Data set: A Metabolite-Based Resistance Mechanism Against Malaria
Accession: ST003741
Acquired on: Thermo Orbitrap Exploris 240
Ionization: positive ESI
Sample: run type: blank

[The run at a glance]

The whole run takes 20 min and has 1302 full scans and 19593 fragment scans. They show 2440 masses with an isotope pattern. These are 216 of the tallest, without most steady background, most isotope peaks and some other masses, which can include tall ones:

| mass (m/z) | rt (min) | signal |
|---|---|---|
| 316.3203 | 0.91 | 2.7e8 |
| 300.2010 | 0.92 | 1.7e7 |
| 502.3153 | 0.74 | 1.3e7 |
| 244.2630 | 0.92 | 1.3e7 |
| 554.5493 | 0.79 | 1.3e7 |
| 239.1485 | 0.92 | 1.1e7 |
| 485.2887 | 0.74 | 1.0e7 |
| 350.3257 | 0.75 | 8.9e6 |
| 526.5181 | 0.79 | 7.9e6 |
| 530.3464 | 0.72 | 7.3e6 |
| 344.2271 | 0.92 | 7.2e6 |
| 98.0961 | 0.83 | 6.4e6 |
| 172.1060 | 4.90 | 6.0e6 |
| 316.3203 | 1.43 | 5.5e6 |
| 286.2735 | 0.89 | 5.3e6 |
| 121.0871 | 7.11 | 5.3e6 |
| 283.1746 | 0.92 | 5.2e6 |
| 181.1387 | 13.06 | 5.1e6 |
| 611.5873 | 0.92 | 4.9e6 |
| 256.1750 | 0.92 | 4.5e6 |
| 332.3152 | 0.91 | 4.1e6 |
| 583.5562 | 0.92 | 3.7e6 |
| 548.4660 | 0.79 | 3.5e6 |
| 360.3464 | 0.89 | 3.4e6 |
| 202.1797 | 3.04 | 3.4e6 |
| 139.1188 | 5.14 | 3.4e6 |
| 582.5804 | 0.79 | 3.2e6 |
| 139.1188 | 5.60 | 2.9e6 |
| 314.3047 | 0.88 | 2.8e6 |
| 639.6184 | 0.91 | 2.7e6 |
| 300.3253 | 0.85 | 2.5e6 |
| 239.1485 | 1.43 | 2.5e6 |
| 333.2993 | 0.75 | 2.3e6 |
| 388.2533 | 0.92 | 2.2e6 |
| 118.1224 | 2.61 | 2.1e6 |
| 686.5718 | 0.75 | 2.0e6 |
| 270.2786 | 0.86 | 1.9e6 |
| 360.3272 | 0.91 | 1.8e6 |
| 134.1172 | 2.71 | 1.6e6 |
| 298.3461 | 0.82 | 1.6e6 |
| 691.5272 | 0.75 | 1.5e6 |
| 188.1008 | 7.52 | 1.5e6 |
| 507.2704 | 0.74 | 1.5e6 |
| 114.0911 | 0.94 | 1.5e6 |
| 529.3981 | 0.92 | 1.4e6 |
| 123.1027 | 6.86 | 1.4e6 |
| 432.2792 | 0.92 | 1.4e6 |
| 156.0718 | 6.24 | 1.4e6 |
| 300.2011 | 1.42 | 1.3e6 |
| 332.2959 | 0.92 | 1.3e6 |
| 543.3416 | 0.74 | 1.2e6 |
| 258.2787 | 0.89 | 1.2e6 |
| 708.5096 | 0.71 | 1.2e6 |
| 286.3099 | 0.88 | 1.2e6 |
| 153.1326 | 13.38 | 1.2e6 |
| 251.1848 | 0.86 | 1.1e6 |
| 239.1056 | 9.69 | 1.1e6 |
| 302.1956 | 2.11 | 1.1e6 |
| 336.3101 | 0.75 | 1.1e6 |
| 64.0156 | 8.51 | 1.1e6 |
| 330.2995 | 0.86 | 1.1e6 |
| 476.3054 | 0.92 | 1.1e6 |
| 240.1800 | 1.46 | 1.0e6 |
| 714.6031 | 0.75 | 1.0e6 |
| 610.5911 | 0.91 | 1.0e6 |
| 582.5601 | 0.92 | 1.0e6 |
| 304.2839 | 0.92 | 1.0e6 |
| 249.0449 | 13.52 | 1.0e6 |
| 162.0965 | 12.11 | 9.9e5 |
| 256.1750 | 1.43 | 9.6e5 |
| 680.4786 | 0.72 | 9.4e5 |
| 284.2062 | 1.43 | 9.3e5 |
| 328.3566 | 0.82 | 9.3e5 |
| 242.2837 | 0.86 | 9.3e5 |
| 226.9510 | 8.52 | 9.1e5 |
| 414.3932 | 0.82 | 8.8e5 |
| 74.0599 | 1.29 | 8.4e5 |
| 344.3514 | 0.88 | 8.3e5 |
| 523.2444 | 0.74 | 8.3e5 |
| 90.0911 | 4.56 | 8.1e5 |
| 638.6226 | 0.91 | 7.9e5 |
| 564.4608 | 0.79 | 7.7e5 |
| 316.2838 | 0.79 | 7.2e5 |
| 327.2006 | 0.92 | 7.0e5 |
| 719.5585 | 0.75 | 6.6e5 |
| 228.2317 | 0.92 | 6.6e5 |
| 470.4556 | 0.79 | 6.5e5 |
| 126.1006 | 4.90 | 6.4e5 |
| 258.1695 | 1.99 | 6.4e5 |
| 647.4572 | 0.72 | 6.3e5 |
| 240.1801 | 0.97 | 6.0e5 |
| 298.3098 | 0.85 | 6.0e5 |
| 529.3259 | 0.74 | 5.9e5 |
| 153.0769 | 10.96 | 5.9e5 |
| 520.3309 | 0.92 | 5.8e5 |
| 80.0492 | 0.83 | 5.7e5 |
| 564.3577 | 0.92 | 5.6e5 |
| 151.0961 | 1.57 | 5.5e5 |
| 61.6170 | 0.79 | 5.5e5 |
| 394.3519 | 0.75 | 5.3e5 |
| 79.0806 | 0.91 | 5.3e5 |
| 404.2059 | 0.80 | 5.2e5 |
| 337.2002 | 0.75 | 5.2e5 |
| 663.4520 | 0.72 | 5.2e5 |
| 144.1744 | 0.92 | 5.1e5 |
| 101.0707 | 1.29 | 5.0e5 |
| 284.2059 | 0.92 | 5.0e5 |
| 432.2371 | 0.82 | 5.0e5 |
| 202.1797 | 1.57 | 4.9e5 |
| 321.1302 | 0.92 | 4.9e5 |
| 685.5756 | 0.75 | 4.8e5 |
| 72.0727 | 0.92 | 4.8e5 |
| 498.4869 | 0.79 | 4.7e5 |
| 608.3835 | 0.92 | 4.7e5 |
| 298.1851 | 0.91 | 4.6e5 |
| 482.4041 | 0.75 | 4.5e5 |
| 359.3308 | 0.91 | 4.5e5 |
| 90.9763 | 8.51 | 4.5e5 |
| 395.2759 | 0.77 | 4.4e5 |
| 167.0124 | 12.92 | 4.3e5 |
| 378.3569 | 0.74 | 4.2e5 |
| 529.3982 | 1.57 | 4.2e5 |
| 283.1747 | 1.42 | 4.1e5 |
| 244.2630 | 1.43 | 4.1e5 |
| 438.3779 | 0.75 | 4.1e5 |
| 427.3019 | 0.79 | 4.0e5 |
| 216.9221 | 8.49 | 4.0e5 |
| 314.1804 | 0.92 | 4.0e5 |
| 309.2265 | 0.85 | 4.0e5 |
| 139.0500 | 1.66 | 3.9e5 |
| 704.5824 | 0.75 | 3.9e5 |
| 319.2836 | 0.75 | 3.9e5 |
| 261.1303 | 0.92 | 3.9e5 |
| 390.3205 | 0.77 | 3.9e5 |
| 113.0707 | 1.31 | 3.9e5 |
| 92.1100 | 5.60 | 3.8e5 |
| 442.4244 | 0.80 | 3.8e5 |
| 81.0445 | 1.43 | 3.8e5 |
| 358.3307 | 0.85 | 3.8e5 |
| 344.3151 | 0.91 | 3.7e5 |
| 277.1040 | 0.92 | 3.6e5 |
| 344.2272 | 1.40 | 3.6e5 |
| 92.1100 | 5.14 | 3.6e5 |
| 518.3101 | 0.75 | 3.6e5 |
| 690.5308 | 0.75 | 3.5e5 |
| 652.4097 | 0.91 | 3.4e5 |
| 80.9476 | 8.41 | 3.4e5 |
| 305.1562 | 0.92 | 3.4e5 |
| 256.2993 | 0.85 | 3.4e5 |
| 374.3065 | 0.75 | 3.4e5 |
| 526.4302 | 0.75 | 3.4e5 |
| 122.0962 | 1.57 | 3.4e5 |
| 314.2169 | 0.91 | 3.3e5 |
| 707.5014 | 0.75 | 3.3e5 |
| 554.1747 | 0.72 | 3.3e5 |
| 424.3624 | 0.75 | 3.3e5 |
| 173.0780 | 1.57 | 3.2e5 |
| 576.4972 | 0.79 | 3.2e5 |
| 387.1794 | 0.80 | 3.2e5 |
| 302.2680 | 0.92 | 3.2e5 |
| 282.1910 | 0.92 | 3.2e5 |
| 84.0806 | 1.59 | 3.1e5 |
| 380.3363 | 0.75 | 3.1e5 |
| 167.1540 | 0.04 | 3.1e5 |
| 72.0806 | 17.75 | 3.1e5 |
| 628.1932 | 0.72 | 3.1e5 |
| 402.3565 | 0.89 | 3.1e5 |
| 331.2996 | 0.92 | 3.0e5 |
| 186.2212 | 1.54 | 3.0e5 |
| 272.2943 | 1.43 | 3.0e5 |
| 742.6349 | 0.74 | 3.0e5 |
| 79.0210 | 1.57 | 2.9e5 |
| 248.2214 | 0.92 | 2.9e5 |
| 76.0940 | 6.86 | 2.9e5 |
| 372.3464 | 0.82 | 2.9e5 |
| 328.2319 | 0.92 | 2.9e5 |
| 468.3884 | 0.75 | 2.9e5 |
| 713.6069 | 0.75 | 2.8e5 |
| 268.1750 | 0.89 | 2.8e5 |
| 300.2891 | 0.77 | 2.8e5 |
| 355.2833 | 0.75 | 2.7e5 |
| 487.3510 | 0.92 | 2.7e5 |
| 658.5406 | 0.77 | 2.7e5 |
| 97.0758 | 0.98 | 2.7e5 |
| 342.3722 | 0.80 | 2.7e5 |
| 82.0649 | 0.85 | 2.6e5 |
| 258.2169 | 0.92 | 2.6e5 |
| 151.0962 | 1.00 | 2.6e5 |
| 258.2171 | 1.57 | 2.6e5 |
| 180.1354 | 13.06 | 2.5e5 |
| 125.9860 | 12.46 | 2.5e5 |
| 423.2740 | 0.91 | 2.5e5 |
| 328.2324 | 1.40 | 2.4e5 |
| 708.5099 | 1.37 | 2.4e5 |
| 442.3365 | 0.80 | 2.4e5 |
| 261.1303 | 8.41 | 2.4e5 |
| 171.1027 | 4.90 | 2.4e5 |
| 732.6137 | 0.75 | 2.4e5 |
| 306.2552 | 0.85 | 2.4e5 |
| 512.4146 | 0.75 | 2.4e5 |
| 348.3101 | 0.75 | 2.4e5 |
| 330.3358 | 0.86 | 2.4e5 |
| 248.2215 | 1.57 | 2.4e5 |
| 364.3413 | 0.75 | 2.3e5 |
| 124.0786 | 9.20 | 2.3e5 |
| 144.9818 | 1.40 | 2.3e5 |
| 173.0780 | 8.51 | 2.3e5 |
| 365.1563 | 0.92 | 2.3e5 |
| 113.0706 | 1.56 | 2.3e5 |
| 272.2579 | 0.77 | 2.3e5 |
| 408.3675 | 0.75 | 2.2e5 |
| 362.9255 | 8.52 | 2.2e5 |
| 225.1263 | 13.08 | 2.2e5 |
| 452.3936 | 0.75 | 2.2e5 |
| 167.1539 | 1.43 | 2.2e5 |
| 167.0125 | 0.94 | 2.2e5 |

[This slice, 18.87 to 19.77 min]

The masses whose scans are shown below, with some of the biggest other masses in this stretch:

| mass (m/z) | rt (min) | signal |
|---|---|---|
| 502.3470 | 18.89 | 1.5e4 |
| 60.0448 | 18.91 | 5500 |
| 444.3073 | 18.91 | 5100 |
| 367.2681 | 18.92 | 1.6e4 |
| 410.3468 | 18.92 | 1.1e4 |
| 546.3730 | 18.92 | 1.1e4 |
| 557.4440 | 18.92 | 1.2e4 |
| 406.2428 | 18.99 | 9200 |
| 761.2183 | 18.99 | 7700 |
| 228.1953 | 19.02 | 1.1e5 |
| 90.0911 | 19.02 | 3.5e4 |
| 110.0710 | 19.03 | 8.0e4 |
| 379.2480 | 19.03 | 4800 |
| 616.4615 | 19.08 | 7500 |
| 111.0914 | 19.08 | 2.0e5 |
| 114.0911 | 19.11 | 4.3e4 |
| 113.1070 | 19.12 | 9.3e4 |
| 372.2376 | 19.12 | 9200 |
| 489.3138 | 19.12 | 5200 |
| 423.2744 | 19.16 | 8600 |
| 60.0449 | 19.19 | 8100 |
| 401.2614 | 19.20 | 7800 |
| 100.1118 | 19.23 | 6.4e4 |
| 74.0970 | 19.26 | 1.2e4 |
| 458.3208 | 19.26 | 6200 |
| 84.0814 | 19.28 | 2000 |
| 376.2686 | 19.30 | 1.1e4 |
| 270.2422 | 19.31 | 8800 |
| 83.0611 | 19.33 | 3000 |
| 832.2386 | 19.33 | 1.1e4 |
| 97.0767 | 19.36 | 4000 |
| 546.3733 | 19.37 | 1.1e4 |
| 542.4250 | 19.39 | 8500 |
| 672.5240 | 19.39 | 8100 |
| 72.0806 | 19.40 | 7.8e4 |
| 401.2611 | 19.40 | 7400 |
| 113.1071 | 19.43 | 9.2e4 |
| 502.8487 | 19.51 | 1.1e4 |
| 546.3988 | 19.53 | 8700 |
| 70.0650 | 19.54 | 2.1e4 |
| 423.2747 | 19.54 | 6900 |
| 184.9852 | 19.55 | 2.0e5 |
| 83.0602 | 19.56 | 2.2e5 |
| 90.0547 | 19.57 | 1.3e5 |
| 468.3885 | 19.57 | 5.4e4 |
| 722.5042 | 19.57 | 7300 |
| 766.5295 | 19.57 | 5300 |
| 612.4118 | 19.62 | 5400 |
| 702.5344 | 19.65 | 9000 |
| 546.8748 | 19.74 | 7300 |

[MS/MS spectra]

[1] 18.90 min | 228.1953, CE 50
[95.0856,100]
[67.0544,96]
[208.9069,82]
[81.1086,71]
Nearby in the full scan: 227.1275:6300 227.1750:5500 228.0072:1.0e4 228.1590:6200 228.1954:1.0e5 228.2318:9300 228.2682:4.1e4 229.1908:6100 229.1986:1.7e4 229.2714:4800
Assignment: Peaks explained: 95.0856 C7H11+, 67.0544 C5H7+. The ion is C13H26NO2+. (p = 0.94)

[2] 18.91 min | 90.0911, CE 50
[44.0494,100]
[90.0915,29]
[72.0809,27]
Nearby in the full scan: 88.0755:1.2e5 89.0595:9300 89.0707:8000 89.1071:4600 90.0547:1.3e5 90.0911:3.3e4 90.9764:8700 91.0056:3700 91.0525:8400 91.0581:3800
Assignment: Likely formula C4H11NO ([M+H]+, ion C4H12NO+). (p = 0.99). Likely class: Organonitrogen compounds.
Candidates for C4H11NO [M+H]+, with the chance of each: Dimethylethanolamine, CN(C)CCO, p=40%; 2-(ethylamino)ethanol, CCNCCO, p=12%; 3-(methylamino)propan-1-ol, CNCCCO, p=4%; not listed, p=44%

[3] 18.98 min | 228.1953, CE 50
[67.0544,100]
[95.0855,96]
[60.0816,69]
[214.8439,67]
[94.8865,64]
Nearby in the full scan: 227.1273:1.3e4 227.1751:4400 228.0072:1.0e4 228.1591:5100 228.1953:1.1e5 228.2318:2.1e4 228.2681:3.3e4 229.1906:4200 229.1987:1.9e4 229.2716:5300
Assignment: The ion is C13H26NO2+. (p = 0.97)

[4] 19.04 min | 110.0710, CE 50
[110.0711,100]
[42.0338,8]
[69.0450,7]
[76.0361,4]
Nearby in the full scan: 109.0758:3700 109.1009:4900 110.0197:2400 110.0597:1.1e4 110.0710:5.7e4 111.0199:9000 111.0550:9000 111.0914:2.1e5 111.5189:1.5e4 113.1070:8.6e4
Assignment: The ion is C5H8N3+. (p = 1.00)

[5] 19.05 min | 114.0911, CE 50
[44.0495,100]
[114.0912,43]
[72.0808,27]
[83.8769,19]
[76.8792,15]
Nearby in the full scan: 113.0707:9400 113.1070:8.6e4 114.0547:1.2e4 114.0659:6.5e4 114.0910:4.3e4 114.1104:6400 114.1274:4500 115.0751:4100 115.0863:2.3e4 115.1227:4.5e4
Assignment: The ion is C6H12NO+. (p = 0.97)

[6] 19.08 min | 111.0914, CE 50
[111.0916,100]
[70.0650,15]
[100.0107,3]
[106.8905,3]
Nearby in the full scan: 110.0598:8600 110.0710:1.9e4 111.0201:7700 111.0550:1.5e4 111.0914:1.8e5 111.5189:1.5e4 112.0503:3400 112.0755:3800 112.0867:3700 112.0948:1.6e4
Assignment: The ion is C6H11N2+. (p = 0.98)

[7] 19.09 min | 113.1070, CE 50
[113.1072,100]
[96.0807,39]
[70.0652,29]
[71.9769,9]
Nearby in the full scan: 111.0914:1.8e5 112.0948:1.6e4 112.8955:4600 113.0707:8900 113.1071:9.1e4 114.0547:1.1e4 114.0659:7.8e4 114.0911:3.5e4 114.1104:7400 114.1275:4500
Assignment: The ion is C6H13N2+. (p = 1.00)

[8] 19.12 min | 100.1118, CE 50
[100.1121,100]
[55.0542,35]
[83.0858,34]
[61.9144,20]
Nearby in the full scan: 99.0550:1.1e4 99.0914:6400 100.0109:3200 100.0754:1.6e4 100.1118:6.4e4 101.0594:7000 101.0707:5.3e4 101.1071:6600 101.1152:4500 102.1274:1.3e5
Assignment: The ion is C6H14N+. (p = 1.00)

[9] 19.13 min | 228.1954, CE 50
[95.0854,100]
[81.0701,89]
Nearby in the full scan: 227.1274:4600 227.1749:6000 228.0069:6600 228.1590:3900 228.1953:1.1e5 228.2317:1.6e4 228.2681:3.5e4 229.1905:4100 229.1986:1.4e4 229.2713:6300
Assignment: Peaks explained: 95.0854 C7H11+, 81.0701 C6H9+. The ion is C13H26NO2+. (p = 1.00)

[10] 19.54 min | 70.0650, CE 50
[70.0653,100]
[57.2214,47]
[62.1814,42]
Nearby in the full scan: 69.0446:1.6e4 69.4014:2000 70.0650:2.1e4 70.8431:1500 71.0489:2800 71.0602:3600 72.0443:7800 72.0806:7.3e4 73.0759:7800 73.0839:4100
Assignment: Tentative composition C4H8N+. May be an in-source fragment.

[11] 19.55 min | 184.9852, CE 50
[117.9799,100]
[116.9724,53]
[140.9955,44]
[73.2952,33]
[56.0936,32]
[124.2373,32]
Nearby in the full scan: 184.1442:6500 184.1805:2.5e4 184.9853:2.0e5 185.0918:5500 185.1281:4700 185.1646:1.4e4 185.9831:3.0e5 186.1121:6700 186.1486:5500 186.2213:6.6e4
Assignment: Likely inorganic or metal-containing ion. This scan alone may not settle the call. (p = 0.78)

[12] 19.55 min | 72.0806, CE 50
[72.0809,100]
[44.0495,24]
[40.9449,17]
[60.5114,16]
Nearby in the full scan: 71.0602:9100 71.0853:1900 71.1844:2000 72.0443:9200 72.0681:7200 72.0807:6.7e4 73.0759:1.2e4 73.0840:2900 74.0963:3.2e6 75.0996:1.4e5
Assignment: The ion is C4H10N+.

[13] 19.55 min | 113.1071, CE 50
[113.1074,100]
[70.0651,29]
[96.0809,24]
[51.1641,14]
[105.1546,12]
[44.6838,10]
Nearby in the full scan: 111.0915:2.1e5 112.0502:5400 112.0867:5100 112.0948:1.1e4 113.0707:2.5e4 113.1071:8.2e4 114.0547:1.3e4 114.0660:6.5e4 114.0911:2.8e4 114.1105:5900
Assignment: The ion is C6H13N2+. (p = 1.00).
Candidates for C6H12N2 [M+H]+, with the chance of each: 2,4,5-trimethyl-2,3-dihydro-1H-imidazole, CC1=C(C)NC(C)N1, p=6%; 5,6-dimethyl-1,2,3,6-tetrahydropyrazine, CC1=NCCNC1C, p=6%; 1,2,3,6,7,8-hexahydro-1,4-diazocine, C1=NCCNCCC1, p=6%; 1-[(2R)-pyrrolidin-2-yl]ethanimine, CC(=N)C1CCCN1, p=3%; not listed, p=79%

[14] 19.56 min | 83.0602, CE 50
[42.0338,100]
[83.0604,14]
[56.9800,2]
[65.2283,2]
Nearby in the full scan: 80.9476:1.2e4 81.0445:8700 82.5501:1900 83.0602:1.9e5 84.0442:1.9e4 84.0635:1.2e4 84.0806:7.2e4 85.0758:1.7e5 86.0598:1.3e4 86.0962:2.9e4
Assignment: The ion is C4H7N2+. This scan alone may not settle the call. (p = 0.98)

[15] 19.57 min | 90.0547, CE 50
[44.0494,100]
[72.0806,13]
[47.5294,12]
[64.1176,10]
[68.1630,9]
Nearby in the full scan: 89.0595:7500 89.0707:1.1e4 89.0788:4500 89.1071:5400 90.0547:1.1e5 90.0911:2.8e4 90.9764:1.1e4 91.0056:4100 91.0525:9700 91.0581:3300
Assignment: [M+H]+ of C3H7NO2; best candidate, uncertain: Alanine, CC(N)C(=O)O. (p = 0.51).
Candidates for C3H7NO2 [M+H]+, with the chance of each: Alanine, CC(N)C(=O)O, p=51%; Sarcosine, CNCC(=O)O, p=13%; not listed, p=36%

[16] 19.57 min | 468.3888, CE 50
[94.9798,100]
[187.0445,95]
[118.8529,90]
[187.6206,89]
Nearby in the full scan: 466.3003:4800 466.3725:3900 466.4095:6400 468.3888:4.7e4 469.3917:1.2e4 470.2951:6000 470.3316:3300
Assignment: Tentative composition C24H54NO7+. This scan alone may not settle the call. Much of the strong signal is not assigned to this ion.

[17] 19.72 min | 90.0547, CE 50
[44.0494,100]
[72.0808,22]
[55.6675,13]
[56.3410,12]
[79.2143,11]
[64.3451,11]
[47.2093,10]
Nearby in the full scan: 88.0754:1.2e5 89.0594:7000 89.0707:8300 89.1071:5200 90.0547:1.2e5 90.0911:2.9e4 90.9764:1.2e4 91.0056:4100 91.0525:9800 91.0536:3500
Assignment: [M+H]+ of C3H7NO2; best candidate, uncertain: Alanine, CC(N)C(=O)O. (p = 0.51). Likely class: Carboxylic acids and derivatives.
Candidates for C3H7NO2 [M+H]+, with the chance of each: Alanine, CC(N)C(=O)O, p=51%; Sarcosine, CNCC(=O)O, p=13%; not listed, p=36%

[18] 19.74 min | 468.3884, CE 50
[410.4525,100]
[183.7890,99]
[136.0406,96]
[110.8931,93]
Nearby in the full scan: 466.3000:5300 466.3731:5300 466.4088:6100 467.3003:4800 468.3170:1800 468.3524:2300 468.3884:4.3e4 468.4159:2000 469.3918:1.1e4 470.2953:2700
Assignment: Tentative composition C24H54NO7+. This scan alone may not settle the call. Much of the strong signal is not assigned to this ion.

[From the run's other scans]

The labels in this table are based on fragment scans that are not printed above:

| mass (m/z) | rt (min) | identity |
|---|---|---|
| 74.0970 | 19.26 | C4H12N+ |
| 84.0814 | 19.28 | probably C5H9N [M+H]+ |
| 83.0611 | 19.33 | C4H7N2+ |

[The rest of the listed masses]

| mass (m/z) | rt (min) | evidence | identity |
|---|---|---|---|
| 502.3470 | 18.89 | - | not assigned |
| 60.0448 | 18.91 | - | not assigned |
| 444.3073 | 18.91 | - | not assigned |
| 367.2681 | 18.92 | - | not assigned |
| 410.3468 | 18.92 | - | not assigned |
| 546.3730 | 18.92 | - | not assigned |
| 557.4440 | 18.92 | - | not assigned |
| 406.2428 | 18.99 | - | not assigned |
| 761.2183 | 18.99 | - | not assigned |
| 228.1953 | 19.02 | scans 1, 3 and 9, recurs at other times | C13H26NO2+ (perhaps background, or a peak's tail) |
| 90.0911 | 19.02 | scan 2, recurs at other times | probably C4H11NO [M+H]+ (perhaps background, or a peak's tail) |
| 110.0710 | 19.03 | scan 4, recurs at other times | C5H8N3+ (perhaps background, or a peak's tail) |
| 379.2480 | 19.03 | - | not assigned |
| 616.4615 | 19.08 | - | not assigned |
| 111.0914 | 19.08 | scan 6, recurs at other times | C6H11N2+ (perhaps background, or a peak's tail) |
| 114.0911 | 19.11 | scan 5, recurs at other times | C6H12NO+ (perhaps background, or a peak's tail) |
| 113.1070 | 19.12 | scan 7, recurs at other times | C6H13N2+ (perhaps background, or a peak's tail) |
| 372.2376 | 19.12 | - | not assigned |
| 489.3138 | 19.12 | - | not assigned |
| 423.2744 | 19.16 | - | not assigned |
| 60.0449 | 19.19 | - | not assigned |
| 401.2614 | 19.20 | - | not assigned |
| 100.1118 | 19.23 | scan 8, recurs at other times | C6H14N+ (perhaps background, or a peak's tail) |
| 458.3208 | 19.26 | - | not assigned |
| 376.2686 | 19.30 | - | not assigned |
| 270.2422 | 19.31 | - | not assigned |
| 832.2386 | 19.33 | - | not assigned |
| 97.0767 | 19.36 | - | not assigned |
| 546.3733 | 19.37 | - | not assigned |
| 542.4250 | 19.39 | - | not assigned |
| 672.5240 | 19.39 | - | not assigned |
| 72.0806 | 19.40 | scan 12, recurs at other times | probably C4H10N+ (perhaps background, or a peak's tail) |
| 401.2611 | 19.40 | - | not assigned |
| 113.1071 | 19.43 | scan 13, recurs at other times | C6H13N2+ (perhaps background, or a peak's tail) |
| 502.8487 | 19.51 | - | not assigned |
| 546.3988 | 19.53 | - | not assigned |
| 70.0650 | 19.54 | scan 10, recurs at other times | tentatively C4H8N+ (perhaps background, or a peak's tail) |
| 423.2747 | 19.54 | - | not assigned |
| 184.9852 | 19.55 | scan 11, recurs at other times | probably an inorganic or metal-containing ion (perhaps background, or a peak's tail) |
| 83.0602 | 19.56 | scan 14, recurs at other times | probably C4H7N2+ (perhaps background, or a peak's tail) |
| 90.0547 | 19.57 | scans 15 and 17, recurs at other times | tentatively Alanine, C3H7NO2 [M+H]+ (perhaps background, or a peak's tail) |
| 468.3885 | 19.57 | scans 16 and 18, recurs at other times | tentatively C24H54NO7+ (the spectrum may be mixed) (perhaps background, or a peak's tail) |
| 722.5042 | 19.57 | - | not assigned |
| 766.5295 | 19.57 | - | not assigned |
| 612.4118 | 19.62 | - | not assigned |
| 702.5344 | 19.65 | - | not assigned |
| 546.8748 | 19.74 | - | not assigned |